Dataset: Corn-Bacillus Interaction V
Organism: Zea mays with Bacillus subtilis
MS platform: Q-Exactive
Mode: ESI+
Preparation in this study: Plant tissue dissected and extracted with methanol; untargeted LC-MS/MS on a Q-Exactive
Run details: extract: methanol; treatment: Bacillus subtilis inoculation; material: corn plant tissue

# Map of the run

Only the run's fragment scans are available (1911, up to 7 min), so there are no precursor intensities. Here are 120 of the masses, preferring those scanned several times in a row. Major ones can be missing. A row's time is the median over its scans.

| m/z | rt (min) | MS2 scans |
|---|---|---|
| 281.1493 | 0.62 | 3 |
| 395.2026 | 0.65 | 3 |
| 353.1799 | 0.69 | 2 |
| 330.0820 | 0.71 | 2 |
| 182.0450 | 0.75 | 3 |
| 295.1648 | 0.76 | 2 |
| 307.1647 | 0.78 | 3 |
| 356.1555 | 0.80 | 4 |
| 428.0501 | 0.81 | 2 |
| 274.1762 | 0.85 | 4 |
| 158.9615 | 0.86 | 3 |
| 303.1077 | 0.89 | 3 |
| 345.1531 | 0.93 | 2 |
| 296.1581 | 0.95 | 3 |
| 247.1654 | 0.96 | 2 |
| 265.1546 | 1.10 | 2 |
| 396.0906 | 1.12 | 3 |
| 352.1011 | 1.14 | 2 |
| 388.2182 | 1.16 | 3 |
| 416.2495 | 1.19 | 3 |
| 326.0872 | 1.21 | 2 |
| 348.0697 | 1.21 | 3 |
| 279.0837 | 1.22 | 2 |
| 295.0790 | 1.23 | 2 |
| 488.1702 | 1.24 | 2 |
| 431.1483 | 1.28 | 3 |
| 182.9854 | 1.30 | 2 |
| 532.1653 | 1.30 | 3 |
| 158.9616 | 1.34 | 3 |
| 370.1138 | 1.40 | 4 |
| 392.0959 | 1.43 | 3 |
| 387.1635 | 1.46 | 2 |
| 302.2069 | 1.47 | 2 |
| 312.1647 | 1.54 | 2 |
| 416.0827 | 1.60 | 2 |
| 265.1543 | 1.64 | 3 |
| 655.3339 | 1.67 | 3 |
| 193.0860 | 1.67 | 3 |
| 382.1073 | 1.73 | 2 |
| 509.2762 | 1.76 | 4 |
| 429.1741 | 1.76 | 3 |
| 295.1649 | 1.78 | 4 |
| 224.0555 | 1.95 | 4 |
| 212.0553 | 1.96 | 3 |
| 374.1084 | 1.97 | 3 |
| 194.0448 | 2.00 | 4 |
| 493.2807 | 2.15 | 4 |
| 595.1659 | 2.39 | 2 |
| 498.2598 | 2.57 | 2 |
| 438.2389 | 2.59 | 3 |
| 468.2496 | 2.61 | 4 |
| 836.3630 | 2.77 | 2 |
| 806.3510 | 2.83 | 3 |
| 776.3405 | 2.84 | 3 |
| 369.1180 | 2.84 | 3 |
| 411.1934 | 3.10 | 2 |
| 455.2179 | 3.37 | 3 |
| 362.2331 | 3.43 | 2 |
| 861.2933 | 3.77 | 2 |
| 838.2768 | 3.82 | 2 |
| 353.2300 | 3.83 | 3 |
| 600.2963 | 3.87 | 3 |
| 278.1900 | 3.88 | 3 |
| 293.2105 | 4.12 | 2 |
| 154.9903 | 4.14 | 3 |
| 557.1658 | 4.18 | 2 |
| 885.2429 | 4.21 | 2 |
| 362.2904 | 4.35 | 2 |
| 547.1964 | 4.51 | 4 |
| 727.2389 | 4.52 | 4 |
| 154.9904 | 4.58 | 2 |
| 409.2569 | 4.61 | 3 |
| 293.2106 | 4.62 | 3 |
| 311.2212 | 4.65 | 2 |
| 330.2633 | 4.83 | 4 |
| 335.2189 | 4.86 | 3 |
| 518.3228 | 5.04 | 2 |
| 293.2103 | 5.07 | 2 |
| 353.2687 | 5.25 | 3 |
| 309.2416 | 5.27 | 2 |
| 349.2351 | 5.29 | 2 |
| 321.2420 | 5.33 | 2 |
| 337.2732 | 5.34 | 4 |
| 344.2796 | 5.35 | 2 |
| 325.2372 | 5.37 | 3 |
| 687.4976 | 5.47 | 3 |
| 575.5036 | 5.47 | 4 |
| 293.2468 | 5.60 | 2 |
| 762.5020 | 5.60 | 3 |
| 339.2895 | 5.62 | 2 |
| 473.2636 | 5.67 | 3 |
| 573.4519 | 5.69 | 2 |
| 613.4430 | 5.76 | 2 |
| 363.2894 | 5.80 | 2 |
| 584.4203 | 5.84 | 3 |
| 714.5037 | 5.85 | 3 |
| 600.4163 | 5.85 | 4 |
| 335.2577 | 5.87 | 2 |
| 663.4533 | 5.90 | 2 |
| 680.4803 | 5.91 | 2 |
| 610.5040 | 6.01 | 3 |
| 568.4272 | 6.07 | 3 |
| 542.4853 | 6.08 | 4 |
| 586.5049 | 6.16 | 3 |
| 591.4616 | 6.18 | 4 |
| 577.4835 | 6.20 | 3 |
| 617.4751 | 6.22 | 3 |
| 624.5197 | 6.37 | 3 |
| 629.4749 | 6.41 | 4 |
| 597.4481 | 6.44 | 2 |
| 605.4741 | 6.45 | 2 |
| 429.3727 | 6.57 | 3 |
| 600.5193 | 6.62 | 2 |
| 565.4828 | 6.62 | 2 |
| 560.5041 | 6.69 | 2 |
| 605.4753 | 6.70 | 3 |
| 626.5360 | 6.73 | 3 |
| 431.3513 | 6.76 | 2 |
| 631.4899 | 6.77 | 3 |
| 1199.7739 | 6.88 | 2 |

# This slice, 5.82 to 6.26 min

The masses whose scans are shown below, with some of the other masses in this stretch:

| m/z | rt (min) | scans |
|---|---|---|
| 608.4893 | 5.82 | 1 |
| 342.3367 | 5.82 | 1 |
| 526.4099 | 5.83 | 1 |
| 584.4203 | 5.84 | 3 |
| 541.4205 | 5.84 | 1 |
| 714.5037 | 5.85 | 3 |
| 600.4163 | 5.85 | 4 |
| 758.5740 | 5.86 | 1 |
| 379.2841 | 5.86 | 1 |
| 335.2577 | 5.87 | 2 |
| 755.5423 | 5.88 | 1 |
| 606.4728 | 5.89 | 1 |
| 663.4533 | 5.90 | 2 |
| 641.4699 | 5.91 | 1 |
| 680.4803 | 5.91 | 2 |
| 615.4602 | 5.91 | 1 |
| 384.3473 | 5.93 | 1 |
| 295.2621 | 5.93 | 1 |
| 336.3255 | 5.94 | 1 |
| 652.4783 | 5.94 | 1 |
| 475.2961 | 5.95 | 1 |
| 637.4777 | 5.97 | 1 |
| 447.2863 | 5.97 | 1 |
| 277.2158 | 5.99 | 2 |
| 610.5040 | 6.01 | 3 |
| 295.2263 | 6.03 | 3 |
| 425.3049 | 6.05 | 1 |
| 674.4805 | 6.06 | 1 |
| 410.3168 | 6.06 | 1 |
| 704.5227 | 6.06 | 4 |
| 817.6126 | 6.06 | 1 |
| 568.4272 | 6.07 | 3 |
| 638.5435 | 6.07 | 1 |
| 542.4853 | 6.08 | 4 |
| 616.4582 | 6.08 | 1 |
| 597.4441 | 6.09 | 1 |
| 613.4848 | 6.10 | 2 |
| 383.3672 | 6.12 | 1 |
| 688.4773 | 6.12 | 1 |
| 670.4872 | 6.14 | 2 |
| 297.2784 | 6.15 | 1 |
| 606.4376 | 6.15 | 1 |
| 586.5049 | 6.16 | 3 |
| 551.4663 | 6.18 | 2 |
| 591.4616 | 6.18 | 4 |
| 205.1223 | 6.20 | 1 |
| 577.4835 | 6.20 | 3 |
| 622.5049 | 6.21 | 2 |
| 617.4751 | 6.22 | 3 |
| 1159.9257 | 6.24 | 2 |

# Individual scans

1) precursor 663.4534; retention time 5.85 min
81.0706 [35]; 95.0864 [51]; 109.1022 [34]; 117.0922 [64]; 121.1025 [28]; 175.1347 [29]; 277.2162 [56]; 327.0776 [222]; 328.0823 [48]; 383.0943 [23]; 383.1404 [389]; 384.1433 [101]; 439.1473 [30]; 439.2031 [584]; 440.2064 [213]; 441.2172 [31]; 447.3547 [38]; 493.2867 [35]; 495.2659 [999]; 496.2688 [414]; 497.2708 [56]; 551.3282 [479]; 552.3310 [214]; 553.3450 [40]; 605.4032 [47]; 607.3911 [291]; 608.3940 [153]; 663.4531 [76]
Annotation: C42H63O4P, seen as [M+H]+. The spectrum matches Tris(2,4-di-tert-butylphenyl)phosphate, CC(C)(C)c1cc(C(C)(C)C)ccc1OP(=O)(Oc1ccc(C(C)(C)C)cc1C(C)(C)C)Oc1ccc(C(C)(C)C)cc1C(C)(C)C (MSI level 2).
Fragment ions:
- m/z 327.0776 C18H16O4P+
- m/z 383.1404 C22H24O4P+
- m/z 439.2031 C26H32O4P+
- m/z 495.2659 C30H40O4P+ loss of C12H24
- m/z 551.3282 C34H48O4P+ loss of C8H16
- m/z 607.3911 C38H56O4P+ loss of C4H8
- m/z 663.4531 C42H64O4P+ (precursor)

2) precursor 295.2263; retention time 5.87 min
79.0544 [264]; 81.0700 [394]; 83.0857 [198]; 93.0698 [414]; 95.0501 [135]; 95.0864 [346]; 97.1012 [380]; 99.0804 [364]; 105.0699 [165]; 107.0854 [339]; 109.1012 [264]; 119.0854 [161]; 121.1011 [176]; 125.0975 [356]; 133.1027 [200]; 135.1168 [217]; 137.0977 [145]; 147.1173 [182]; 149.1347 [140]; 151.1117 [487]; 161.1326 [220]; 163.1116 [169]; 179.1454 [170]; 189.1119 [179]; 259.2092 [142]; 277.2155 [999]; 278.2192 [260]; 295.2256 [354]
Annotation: Composition C18H31O3+; not identified further. Confidence 1.00.
Fragment ions:
- m/z 79.0544 C6H7+
- m/z 81.0700 C6H9+
- m/z 83.0857 C6H11+
- m/z 93.0698 C7H9+
- m/z 95.0501 C6H7O+
- m/z 95.0864 C7H11+
- m/z 97.1012 C7H13+ loss of C11H18O3
- m/z 99.0804 C6H11O+ loss of C12H20O2
- m/z 105.0699 C8H9+ loss of C10H22O3
- m/z 107.0854 C8H11+ loss of C10H20O3
- m/z 109.1012 C8H13+ loss of C10H18O3
- m/z 119.0854 C9H11+ loss of C9H20O3
- m/z 121.1011 C9H13+ loss of C9H18O3
- m/z 135.1168 C10H15+ loss of C8H16O3
- m/z 147.1173 C11H15+ loss of C7H16O3
- m/z 151.1117 C10H15O+ loss of C8H16O2
- m/z 161.1326 C12H17+ loss of C6H14O3
- m/z 163.1116 C11H15O+ loss of C7H16O2
- m/z 277.2155 C18H29O2+ loss of H2O
- m/z 295.2256 C18H31O3+ (precursor)

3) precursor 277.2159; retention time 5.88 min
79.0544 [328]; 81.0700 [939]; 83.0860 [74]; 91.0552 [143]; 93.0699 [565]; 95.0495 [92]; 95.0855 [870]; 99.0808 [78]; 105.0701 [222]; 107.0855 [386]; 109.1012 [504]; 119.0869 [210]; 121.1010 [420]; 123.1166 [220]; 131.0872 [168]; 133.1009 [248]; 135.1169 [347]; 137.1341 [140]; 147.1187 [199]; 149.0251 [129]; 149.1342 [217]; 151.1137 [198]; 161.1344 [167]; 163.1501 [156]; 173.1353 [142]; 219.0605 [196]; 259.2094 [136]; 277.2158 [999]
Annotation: Composition C18H29O2+; not identified further. Confidence 1.00.
Fragment ions:
- m/z 79.0544 C6H7+ loss of C12H22O2
- m/z 81.0700 C6H9+ loss of C12H20O2
- m/z 83.0860 C6H11+ loss of C12H18O2
- m/z 91.0552 C7H7+ loss of C11H22O2
- m/z 93.0699 C7H9+ loss of C11H20O2
- m/z 95.0495 C6H7O+ loss of C12H22O
- m/z 95.0855 C7H11+ loss of C11H18O2
- m/z 99.0808 C6H11O+ loss of C12H18O
- m/z 105.0701 C8H9+ loss of C10H20O2
- m/z 107.0855 C8H11+ loss of C10H18O2
- m/z 109.1012 C8H13+ loss of C10H16O2
- m/z 121.1010 C9H13+ loss of C9H16O2
- m/z 123.1166 C9H15+ loss of C9H14O2
- m/z 133.1009 C10H13+ loss of C8H16O2
- m/z 135.1169 C10H15+ loss of C8H14O2
- m/z 277.2158 C18H29O2+ (precursor)

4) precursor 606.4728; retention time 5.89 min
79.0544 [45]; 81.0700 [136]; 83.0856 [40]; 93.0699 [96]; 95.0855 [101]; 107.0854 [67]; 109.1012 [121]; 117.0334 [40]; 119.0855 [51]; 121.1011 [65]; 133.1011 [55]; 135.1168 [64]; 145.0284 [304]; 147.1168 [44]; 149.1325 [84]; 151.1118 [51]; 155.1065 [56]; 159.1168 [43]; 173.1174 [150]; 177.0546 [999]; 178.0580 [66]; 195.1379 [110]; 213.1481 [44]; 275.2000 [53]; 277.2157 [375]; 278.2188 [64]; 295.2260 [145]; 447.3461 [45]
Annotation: Ion C36H64NO6+, likely [M+NH4]+ of C36H60O6; structure open. Confidence 0.92.
Fragment ions:
- m/z 79.0544 C6H7+
- m/z 81.0700 C6H9+
- m/z 83.0856 C6H11+
- m/z 93.0699 C7H9+
- m/z 95.0855 C7H11+
- m/z 107.0854 C8H11+
- m/z 109.1012 C8H13+
- m/z 117.0334 C8H5O+
- m/z 119.0855 C9H11+
- m/z 121.1011 C9H13+
- m/z 133.1011 C10H13+
- m/z 135.1168 C10H15+
- m/z 145.0284 C9H5O2+
- m/z 147.1168 C11H15+
- m/z 149.1325 C11H17+
- m/z 151.1118 C10H15O+
- m/z 155.1065 C9H15O2+
- m/z 159.1168 C12H15+
- m/z 173.1174 C9H17O3+
- m/z 177.0546 C10H9O3+
- m/z 195.1379 C12H19O2+
- m/z 213.1481 C12H21O3+
- m/z 275.2000 C18H27O2+
- m/z 277.2157 C18H29O2+
- m/z 295.2260 C18H31O3+
- m/z 447.3461 C28H47O4+ loss of C8H17NO2
Structure candidates for C36H60O6 [M+NH4]+, most likely first:
- COc1cc(C=CC(=O)OCCCCCCCCCCCCCCCCCCCCCCCCCC(=O)O)ccc1O (in silico), p=0.09
- CCOC(=O)CCCCCCCCCCCCCCCCCCCCCCCOC(=O)C=Cc1ccc(O)c(OC)c1, p=0.09
- none of these, p=0.82

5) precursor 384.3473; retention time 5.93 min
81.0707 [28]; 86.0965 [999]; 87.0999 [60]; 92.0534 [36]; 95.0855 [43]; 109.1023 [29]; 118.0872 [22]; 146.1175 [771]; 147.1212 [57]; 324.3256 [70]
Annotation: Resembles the [M+H]+ spectrum of Leu-C16:0 (CCCCCCCCCCCCCCCC(=O)NC(CC(C)C)C(=O)O, m/z 370.3316); the precursor differs by +CH2. Formula C23H45NO3, [M+H]+. Likely change: one more CH2 (methylated form or homolog).
Fragment ions:
- m/z 81.0707 C6H9+
- m/z 86.0965 C5H12N+
- m/z 95.0855 C7H11+
- m/z 109.1023 C8H13+
- m/z 146.1175 C7H16NO2+

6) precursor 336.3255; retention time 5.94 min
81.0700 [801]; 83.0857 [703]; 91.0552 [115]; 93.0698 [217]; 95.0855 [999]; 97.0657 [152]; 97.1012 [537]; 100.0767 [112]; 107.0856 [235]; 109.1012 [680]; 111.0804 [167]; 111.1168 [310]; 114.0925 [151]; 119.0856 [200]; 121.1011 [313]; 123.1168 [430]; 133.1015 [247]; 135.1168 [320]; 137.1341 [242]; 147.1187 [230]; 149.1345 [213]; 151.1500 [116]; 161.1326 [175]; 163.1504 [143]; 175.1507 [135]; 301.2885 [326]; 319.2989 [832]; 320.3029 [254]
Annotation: Ion C22H42NO+, likely [M+H]+ of C22H41NO; structure open. Confidence 0.95.
Fragment ions:
- m/z 81.0700 C6H9+
- m/z 83.0857 C6H11+
- m/z 91.0552 C7H7+
- m/z 93.0698 C7H9+
- m/z 95.0855 C7H11+
- m/z 97.0657 C6H9O+
- m/z 97.1012 C7H13+
- m/z 100.0767 C5H10NO+
- m/z 107.0856 C8H11+
- m/z 109.1012 C8H13+
- m/z 111.0804 C7H11O+
- m/z 111.1168 C8H15+
- m/z 114.0925 C6H12NO+
- m/z 119.0856 C9H11+
- m/z 121.1011 C9H13+
- m/z 123.1168 C9H15+
- m/z 133.1015 C10H13+
- m/z 135.1168 C10H15+
- m/z 161.1326 C12H17+
- m/z 301.2885 C22H37+ loss of H2O + NH3
- m/z 319.2989 C22H39O+ loss of NH3

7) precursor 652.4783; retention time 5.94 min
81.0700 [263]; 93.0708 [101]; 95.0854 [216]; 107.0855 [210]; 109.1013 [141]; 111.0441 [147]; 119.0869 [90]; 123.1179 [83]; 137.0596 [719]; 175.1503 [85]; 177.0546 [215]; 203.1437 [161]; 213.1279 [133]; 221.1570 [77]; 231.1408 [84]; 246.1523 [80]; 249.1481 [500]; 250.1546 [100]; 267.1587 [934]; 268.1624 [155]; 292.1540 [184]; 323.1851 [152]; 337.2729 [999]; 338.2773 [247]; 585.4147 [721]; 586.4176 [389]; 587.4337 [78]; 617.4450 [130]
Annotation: Ion C37H66NO8+, likely [M+NH4]+ of C37H62O8; structure open. Confidence 0.93.
Fragment ions:
- m/z 81.0700 C6H9+
- m/z 93.0708 C7H9+
- m/z 95.0854 C7H11+
- m/z 107.0855 C8H11+
- m/z 109.1013 C8H13+
- m/z 111.0441 C6H7O2+
- m/z 123.1179 C9H15+
- m/z 137.0596 C8H9O2+
- m/z 177.0546 C10H9O3+
- m/z 203.1437 C14H19O+
- m/z 213.1279 C15H17O+
- m/z 249.1481 C15H21O3+
- m/z 250.1546 C15H22O3+•
- m/z 267.1587 C15H23O4+
- m/z 292.1540 C16H22NO4+
- m/z 323.1851 C18H27O5+
- m/z 337.2729 C21H37O3+
- m/z 585.4147 C36H57O6+
- m/z 587.4337 C36H59O6+
- m/z 617.4450 C37H61O7+ loss of H2O + NH3

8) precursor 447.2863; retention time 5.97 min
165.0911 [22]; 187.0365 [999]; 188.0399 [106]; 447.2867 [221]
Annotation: Ion C28H40NaO3+, likely [M+Na]+ of C28H40O3; structure open. Confidence 0.91.
Fragment ions:
- m/z 187.0365 C9H8NaO3+
- m/z 447.2867 C28H40NaO3+ (precursor)

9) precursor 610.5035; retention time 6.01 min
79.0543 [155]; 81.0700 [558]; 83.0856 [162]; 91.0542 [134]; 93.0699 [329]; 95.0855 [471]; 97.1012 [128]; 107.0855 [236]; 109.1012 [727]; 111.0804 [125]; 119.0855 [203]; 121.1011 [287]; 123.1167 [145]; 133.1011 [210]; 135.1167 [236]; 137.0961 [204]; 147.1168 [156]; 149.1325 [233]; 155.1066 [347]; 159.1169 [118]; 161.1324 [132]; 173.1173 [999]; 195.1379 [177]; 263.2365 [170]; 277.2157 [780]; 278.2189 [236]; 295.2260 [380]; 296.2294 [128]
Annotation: Ion C36H68NO6+, likely [M+NH4]+ of C36H64O6; structure open. Confidence 0.97.
Fragment ions:
- m/z 79.0543 C6H7+
- m/z 81.0700 C6H9+
- m/z 83.0856 C6H11+
- m/z 91.0542 C7H7+
- m/z 93.0699 C7H9+
- m/z 95.0855 C7H11+
- m/z 97.1012 C7H13+
- m/z 107.0855 C8H11+
- m/z 109.1012 C8H13+
- m/z 111.0804 C7H11O+
- m/z 119.0855 C9H11+
- m/z 121.1011 C9H13+
- m/z 123.1167 C9H15+
- m/z 133.1011 C10H13+
- m/z 135.1167 C10H15+
- m/z 137.0961 C9H13O+
- m/z 147.1168 C11H15+
- m/z 149.1325 C11H17+
- m/z 155.1066 C9H15O2+
- m/z 159.1169 C12H15+
- m/z 161.1324 C12H17+
- m/z 173.1173 C9H17O3+
- m/z 195.1379 C12H19O2+
- m/z 263.2365 C18H31O+
- m/z 277.2157 C18H29O2+
- m/z 295.2260 C18H31O3+

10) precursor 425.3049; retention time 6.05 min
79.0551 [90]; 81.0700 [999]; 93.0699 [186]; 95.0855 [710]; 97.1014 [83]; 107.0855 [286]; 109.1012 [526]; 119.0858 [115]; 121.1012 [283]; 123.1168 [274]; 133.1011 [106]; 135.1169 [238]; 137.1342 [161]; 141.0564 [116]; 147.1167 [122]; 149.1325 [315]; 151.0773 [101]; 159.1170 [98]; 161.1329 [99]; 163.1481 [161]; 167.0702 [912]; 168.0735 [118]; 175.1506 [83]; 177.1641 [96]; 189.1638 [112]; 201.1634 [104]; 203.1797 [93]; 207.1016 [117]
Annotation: Elutes with scan 8, and together they fit one molecule, C28H40O3, as [M+Na]+ there and [M+H]+ here. The ion is then C28H41O3+.
Fragment ions:
- m/z 79.0551 C6H7+
- m/z 81.0700 C6H9+
- m/z 93.0699 C7H9+
- m/z 95.0855 C7H11+
- m/z 97.1014 C7H13+
- m/z 107.0855 C8H11+
- m/z 109.1012 C8H13+
- m/z 119.0858 C9H11+
- m/z 121.1012 C9H13+
- m/z 123.1168 C9H15+
- m/z 133.1011 C10H13+
- m/z 135.1169 C10H15+
- m/z 147.1167 C11H15+
- m/z 149.1325 C11H17+
- m/z 159.1170 C12H15+
- m/z 161.1329 C12H17+
- m/z 163.1481 C12H19+
- m/z 167.0702 C9H11O3+
- m/z 177.1641 C13H21+
- m/z 189.1638 C14H21+
- m/z 201.1634 C15H21+
- m/z 203.1797 C15H23+
- m/z 207.1016 C12H15O3+
Structure candidates for C28H40O3 [M+H]+, most likely first:
- COC1=CC(=O)C(C)=C(CC=C(C)CCC=C(C)CCC=C(C)CCC=C(C)C)C1=O, p=0.45
- COC1=CC(=O)C(CC=C(C)CCC=C(C)CCC=C(C)CCC=C(C)C)=C(C)C1=O (in silico), p=0.03
- none of these, p=0.52

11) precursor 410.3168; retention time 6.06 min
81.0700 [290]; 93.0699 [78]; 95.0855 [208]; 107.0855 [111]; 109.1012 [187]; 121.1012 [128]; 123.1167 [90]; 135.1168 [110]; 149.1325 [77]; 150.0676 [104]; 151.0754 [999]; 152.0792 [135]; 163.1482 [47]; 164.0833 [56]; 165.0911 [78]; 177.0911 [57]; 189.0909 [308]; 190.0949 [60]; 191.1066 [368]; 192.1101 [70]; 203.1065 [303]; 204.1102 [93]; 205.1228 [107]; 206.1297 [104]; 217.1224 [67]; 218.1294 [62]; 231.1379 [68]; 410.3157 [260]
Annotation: Precursor ion composition C28H42O2+; no structure assigned.
Fragment ions:
- m/z 81.0700 C6H9+
- m/z 93.0699 C7H9+
- m/z 95.0855 C7H11+
- m/z 107.0855 C8H11+
- m/z 109.1012 C8H13+
- m/z 121.1012 C9H13+
- m/z 123.1167 C9H15+
- m/z 135.1168 C10H15+
- m/z 149.1325 C11H17+
- m/z 150.0676 C9H10O2+•
- m/z 151.0754 C9H11O2+
- m/z 163.1482 C12H19+
- m/z 165.0911 C10H13O2+
- m/z 177.0911 C11H13O2+
- m/z 189.0909 C12H13O2+
- m/z 191.1066 C12H15O2+
- m/z 203.1065 C13H15O2+
- m/z 205.1228 C13H17O2+
- m/z 206.1297 C13H18O2+•
- m/z 217.1224 C14H17O2+ loss of C14H25
- m/z 231.1379 C15H19O2+ loss of C13H23
- m/z 410.3157 C28H42O2+ (precursor)

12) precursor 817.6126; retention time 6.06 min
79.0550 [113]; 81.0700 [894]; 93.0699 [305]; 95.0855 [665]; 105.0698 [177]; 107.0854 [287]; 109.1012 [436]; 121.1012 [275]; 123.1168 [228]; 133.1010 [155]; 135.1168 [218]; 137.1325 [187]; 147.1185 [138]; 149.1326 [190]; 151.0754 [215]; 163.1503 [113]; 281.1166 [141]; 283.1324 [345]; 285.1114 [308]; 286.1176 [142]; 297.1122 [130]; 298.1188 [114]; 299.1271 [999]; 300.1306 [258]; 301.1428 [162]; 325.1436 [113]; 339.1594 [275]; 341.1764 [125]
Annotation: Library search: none. No formula scored well. Fragments with one fitting formula: 149.1326 C11H17+, 137.1325 C10H17+, 135.1168 C10H15+, 133.1010 C10H13+, 123.1168 C9H15+, 121.1012 C9H13+, 109.1012 C8H13+, 107.0854 C8H11+, 105.0698 C8H9+, 95.0855 C7H11+, 93.0699 C7H9+, 81.0700 C6H9+, 79.0550 C6H7+.

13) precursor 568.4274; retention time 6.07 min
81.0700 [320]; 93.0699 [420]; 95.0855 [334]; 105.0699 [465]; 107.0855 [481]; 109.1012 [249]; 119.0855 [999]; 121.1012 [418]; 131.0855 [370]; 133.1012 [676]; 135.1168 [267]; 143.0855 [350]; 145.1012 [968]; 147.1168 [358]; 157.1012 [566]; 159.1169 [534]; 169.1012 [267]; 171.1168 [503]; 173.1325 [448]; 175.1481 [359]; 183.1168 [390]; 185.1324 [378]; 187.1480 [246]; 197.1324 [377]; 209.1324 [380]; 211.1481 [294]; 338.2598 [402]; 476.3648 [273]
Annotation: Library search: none. Ranked ion formulas (unconfirmed): C36H59NO2P+ 0.08. Fragments with one fitting formula: 173.1325 C13H17+, 171.1168 C13H15+, 169.1012 C13H13+, 159.1169 C12H15+, 157.1012 C12H13+, 147.1168 C11H15+, 145.1012 C11H13+, 143.0855 C11H11+, 135.1168 C10H15+, 133.1012 C10H13+, 131.0855 C10H11+, 121.1012 C9H13+, 119.0855 C9H11+, 109.1012 C8H13+, 107.0855 C8H11+, 105.0699 C8H9+, 95.0855 C7H11+, 93.0699 C7H9+, 81.0700 C6H9+.

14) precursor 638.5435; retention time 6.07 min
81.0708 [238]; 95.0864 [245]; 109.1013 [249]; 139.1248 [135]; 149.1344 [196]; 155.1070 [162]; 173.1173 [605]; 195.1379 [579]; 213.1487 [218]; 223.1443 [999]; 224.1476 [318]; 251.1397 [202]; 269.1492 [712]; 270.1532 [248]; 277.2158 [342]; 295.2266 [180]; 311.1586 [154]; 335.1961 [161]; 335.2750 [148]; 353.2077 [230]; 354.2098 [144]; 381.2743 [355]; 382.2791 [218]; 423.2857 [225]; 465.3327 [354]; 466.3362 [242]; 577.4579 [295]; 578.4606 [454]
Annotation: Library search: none. No formula scored well. Fragments with one fitting formula: 109.1013 C8H13+, 95.0864 C7H11+, 81.0708 C6H9+.

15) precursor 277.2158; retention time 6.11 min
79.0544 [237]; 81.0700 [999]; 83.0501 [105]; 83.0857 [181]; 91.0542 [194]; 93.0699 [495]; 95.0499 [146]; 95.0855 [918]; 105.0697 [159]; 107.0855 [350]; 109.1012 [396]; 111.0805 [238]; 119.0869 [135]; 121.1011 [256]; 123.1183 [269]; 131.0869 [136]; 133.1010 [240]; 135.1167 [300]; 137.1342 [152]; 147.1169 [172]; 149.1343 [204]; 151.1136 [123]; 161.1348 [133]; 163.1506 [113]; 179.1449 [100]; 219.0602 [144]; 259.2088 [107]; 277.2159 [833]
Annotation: Composition C18H29O2+; not identified further. Confidence 1.00.
Fragment ions:
- m/z 79.0544 C6H7+ loss of C12H22O2
- m/z 81.0700 C6H9+ loss of C12H20O2
- m/z 83.0501 C5H7O+ loss of C13H22O
- m/z 83.0857 C6H11+ loss of C12H18O2
- m/z 91.0542 C7H7+ loss of C11H22O2
- m/z 93.0699 C7H9+ loss of C11H20O2
- m/z 95.0499 C6H7O+ loss of C12H22O
- m/z 95.0855 C7H11+ loss of C11H18O2
- m/z 105.0697 C8H9+ loss of C10H20O2
- m/z 107.0855 C8H11+ loss of C10H18O2
- m/z 109.1012 C8H13+ loss of C10H16O2
- m/z 111.0805 C7H11O+ loss of C11H18O
- m/z 121.1011 C9H13+ loss of C9H16O2
- m/z 133.1010 C10H13+ loss of C8H16O2
- m/z 135.1167 C10H15+ loss of C8H14O2
- m/z 147.1169 C11H15+ loss of C7H14O2
- m/z 277.2159 C18H29O2+ (precursor)

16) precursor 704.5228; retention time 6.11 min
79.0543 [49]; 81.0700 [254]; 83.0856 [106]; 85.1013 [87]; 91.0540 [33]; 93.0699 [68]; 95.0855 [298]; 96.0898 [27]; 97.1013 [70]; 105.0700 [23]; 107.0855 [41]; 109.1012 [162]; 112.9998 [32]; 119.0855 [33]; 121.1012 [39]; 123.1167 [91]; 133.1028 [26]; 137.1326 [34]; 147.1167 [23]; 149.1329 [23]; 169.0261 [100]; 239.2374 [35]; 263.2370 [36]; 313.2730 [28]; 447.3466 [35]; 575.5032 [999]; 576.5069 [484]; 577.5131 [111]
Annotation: Composition C38H75NO8P+; not identified further. Confidence 0.97.
Fragment ions:
- m/z 79.0543 C6H7+
- m/z 81.0700 C6H9+
- m/z 83.0856 C6H11+
- m/z 85.1013 C6H13+
- m/z 93.0699 C7H9+
- m/z 95.0855 C7H11+
- m/z 97.1013 C7H13+
- m/z 107.0855 C8H11+
- m/z 109.1012 C8H13+
- m/z 123.1167 C9H15+
- m/z 169.0261 C4H10O5P+
- m/z 575.5032 C37H67O4+

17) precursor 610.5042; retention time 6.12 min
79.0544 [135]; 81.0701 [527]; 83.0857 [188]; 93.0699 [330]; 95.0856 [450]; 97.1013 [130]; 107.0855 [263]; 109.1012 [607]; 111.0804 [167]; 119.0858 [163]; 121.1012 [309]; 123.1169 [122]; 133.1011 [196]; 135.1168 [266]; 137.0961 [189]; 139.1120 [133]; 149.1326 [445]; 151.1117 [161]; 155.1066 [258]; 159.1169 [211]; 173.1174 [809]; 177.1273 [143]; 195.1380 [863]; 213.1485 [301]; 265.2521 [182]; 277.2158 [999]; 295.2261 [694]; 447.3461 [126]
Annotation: Ion C36H68NO6+, likely [M+NH4]+ of C36H64O6; structure open. This scan alone may not settle the call. Confidence 0.90.
Fragment ions:
- m/z 79.0544 C6H7+
- m/z 81.0701 C6H9+
- m/z 83.0857 C6H11+
- m/z 93.0699 C7H9+
- m/z 95.0856 C7H11+
- m/z 97.1013 C7H13+
- m/z 107.0855 C8H11+
- m/z 109.1012 C8H13+
- m/z 111.0804 C7H11O+
- m/z 119.0858 C9H11+
- m/z 121.1012 C9H13+
- m/z 123.1169 C9H15+
- m/z 133.1011 C10H13+
- m/z 135.1168 C10H15+
- m/z 137.0961 C9H13O+
- m/z 139.1120 C9H15O+
- m/z 149.1326 C11H17+
- m/z 151.1117 C10H15O+
- m/z 155.1066 C9H15O2+
- m/z 159.1169 C12H15+
- m/z 173.1174 C9H17O3+
- m/z 177.1273 C12H17O+
- m/z 195.1380 C12H19O2+
- m/z 213.1485 C12H21O3+
- m/z 265.2521 C18H33O+
- m/z 277.2158 C18H29O2+
- m/z 295.2261 C18H31O3+

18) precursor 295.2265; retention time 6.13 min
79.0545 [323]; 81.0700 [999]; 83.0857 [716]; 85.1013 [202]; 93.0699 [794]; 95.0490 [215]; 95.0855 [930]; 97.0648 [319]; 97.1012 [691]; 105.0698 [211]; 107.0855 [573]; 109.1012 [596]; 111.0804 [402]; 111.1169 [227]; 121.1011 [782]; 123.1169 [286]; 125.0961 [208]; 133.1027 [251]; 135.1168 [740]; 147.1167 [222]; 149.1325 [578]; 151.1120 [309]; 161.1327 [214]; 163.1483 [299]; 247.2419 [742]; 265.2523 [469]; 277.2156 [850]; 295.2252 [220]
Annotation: Composition C18H31O3+; not identified further. Confidence 1.00.
Fragment ions:
- m/z 79.0545 C6H7+
- m/z 81.0700 C6H9+
- m/z 83.0857 C6H11+
- m/z 85.1013 C6H13+
- m/z 93.0699 C7H9+
- m/z 95.0490 C6H7O+
- m/z 95.0855 C7H11+
- m/z 97.0648 C6H9O+ loss of C12H22O2
- m/z 97.1012 C7H13+ loss of C11H18O3
- m/z 105.0698 C8H9+ loss of C10H22O3
- m/z 107.0855 C8H11+ loss of C10H20O3
- m/z 109.1012 C8H13+ loss of C10H18O3
- m/z 111.0804 C7H11O+ loss of C11H20O2
- m/z 111.1169 C8H15+ loss of C10H16O3
- m/z 121.1011 C9H13+ loss of C9H18O3
- m/z 123.1169 C9H15+ loss of C9H16O3
- m/z 125.0961 C8H13O+ loss of C10H18O2
- m/z 135.1168 C10H15+ loss of C8H16O3
- m/z 147.1167 C11H15+ loss of C7H16O3
- m/z 149.1325 C11H17+ loss of C7H14O3
- m/z 151.1120 C10H15O+ loss of C8H16O2
- m/z 161.1327 C12H17+ loss of C6H14O3
- m/z 163.1483 C12H19+ loss of C6H12O3
- m/z 277.2156 C18H29O2+ loss of H2O
- m/z 295.2252 C18H31O3+ (precursor)

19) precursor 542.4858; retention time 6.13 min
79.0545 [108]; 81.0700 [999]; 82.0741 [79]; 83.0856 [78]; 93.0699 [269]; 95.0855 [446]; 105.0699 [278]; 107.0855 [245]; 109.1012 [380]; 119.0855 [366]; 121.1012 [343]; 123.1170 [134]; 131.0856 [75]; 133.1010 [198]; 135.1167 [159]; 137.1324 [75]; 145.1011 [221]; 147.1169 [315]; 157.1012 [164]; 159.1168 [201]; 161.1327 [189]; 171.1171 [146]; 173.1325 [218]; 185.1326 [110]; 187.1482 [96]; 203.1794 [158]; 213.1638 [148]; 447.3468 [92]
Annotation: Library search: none. No formula scored well. Fragments with one fitting formula: 173.1325 C13H17+, 171.1171 C13H15+, 161.1327 C12H17+, 159.1168 C12H15+, 157.1012 C12H13+, 147.1169 C11H15+, 145.1011 C11H13+, 137.1324 C10H17+, 135.1167 C10H15+, 133.1010 C10H13+, 131.0856 C10H11+, 123.1170 C9H15+, 121.1012 C9H13+, 119.0855 C9H11+, 109.1012 C8H13+, 107.0855 C8H11+, 105.0699 C8H9+, 95.0855 C7H11+, 93.0699 C7H9+, 83.0856 C6H11+, 81.0700 C6H9+, 79.0545 C6H7+.

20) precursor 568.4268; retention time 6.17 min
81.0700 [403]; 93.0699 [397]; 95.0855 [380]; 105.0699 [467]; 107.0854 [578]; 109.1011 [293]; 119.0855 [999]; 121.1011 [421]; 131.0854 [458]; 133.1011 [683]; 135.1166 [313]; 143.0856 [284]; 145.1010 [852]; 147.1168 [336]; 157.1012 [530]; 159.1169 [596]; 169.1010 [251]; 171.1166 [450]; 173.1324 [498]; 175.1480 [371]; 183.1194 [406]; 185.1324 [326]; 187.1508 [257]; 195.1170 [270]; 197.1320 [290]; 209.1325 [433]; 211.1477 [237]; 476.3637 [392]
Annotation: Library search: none. No formula scored well. Fragments with one fitting formula: 173.1324 C13H17+, 171.1166 C13H15+, 169.1010 C13H13+, 159.1169 C12H15+, 157.1012 C12H13+, 147.1168 C11H15+, 145.1010 C11H13+, 143.0856 C11H11+, 135.1166 C10H15+, 133.1011 C10H13+, 131.0854 C10H11+, 121.1011 C9H13+, 119.0855 C9H11+, 109.1011 C8H13+, 107.0854 C8H11+, 105.0699 C8H9+, 95.0855 C7H11+, 93.0699 C7H9+, 81.0700 C6H9+.

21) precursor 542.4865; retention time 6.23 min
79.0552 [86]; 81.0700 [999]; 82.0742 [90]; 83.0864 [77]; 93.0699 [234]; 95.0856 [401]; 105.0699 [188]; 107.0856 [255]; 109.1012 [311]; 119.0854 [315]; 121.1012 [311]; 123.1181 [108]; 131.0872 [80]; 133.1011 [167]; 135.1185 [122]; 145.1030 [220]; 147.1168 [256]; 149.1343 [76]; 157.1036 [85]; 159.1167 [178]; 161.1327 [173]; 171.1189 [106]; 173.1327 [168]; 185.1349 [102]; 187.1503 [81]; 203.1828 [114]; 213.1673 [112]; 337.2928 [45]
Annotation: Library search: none. No formula scored well. Fragments with one fitting formula: 173.1327 C13H17+, 161.1327 C12H17+, 159.1167 C12H15+, 147.1168 C11H15+, 133.1011 C10H13+, 121.1012 C9H13+, 119.0854 C9H11+, 109.1012 C8H13+, 107.0856 C8H11+, 105.0699 C8H9+, 95.0856 C7H11+, 93.0699 C7H9+, 83.0864 C6H11+, 81.0700 C6H9+, 79.0552 C6H7+.

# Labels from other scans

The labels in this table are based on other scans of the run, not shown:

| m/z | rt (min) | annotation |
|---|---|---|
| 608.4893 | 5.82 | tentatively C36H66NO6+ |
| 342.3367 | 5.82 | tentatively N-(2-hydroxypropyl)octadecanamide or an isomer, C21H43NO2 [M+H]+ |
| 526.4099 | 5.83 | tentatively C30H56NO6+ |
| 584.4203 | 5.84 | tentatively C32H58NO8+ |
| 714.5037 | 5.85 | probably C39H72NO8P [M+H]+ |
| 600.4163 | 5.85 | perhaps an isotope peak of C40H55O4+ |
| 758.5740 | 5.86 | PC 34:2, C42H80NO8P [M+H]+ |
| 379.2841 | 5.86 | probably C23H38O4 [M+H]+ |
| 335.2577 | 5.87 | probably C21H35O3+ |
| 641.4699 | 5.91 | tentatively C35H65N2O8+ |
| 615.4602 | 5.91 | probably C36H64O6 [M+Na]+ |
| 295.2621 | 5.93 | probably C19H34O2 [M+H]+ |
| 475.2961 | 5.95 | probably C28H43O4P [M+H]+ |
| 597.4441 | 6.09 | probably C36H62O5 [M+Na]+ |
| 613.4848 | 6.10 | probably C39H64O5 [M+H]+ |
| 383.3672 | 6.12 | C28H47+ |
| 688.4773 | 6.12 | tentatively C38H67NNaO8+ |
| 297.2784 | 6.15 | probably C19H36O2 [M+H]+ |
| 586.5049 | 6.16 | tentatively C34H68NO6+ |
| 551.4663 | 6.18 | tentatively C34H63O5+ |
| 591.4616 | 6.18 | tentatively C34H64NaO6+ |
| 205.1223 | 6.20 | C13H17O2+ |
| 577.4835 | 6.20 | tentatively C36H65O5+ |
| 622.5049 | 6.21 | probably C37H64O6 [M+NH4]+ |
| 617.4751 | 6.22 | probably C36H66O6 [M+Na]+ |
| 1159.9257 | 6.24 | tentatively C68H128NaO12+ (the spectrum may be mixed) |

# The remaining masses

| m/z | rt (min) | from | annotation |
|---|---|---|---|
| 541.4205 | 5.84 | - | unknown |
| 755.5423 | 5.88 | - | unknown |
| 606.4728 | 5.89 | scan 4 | probably C36H60O6 [M+NH4]+ |
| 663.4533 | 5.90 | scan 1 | putatively Tris(2,4-di-tert-butylphenyl)phosphate, C42H63O4P [M+H]+, usually a lab contaminant |
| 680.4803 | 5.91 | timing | probably [M+NH4]+ of the molecule that gives 663.4533 (putatively Tris(2,4-di-tert-butylphenyl)phosphate), usually a lab contaminant |
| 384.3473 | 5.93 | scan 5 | probably C23H45NO3 [M+H]+ |
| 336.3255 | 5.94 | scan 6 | probably C22H41NO [M+H]+ |
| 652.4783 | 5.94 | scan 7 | probably C37H62O8 [M+NH4]+ |
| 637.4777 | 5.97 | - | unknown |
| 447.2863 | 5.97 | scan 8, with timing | probably [M+Na]+ of the molecule that gives 425.3049 (C28H40O3) |
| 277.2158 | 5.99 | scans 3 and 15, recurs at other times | C18H29O2+ (perhaps background, or a peak's tail) |
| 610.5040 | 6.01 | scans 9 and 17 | probably C36H64O6 [M+NH4]+ |
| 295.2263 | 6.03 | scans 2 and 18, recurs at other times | C18H31O3+ (perhaps background, or a peak's tail) |
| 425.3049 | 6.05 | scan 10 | probably C28H40O3 [M+H]+ |
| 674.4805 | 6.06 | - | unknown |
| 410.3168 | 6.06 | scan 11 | C28H42O2+ |
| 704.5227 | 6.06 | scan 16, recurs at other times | C38H75NO8P+ (perhaps background, or a peak's tail) |
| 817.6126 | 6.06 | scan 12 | unknown |
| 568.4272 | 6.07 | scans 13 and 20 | unknown |
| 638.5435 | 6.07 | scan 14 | unknown |
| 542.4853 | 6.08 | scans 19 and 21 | unknown |
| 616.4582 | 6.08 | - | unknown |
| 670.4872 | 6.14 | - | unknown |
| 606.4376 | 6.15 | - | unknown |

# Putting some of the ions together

- At 5.90 min, 2 masses probably come from one molecule, putatively Tris(2,4-di-tert-butylphenyl)phosphate (C42H63O4P), usually a lab contaminant: 663.4533 [M+H]+ and 680.4803 [M+NH4]+.
- At 6.05 min, 2 masses probably come from one molecule, C28H40O3: 425.3049 [M+H]+ and 447.2863 [M+Na]+.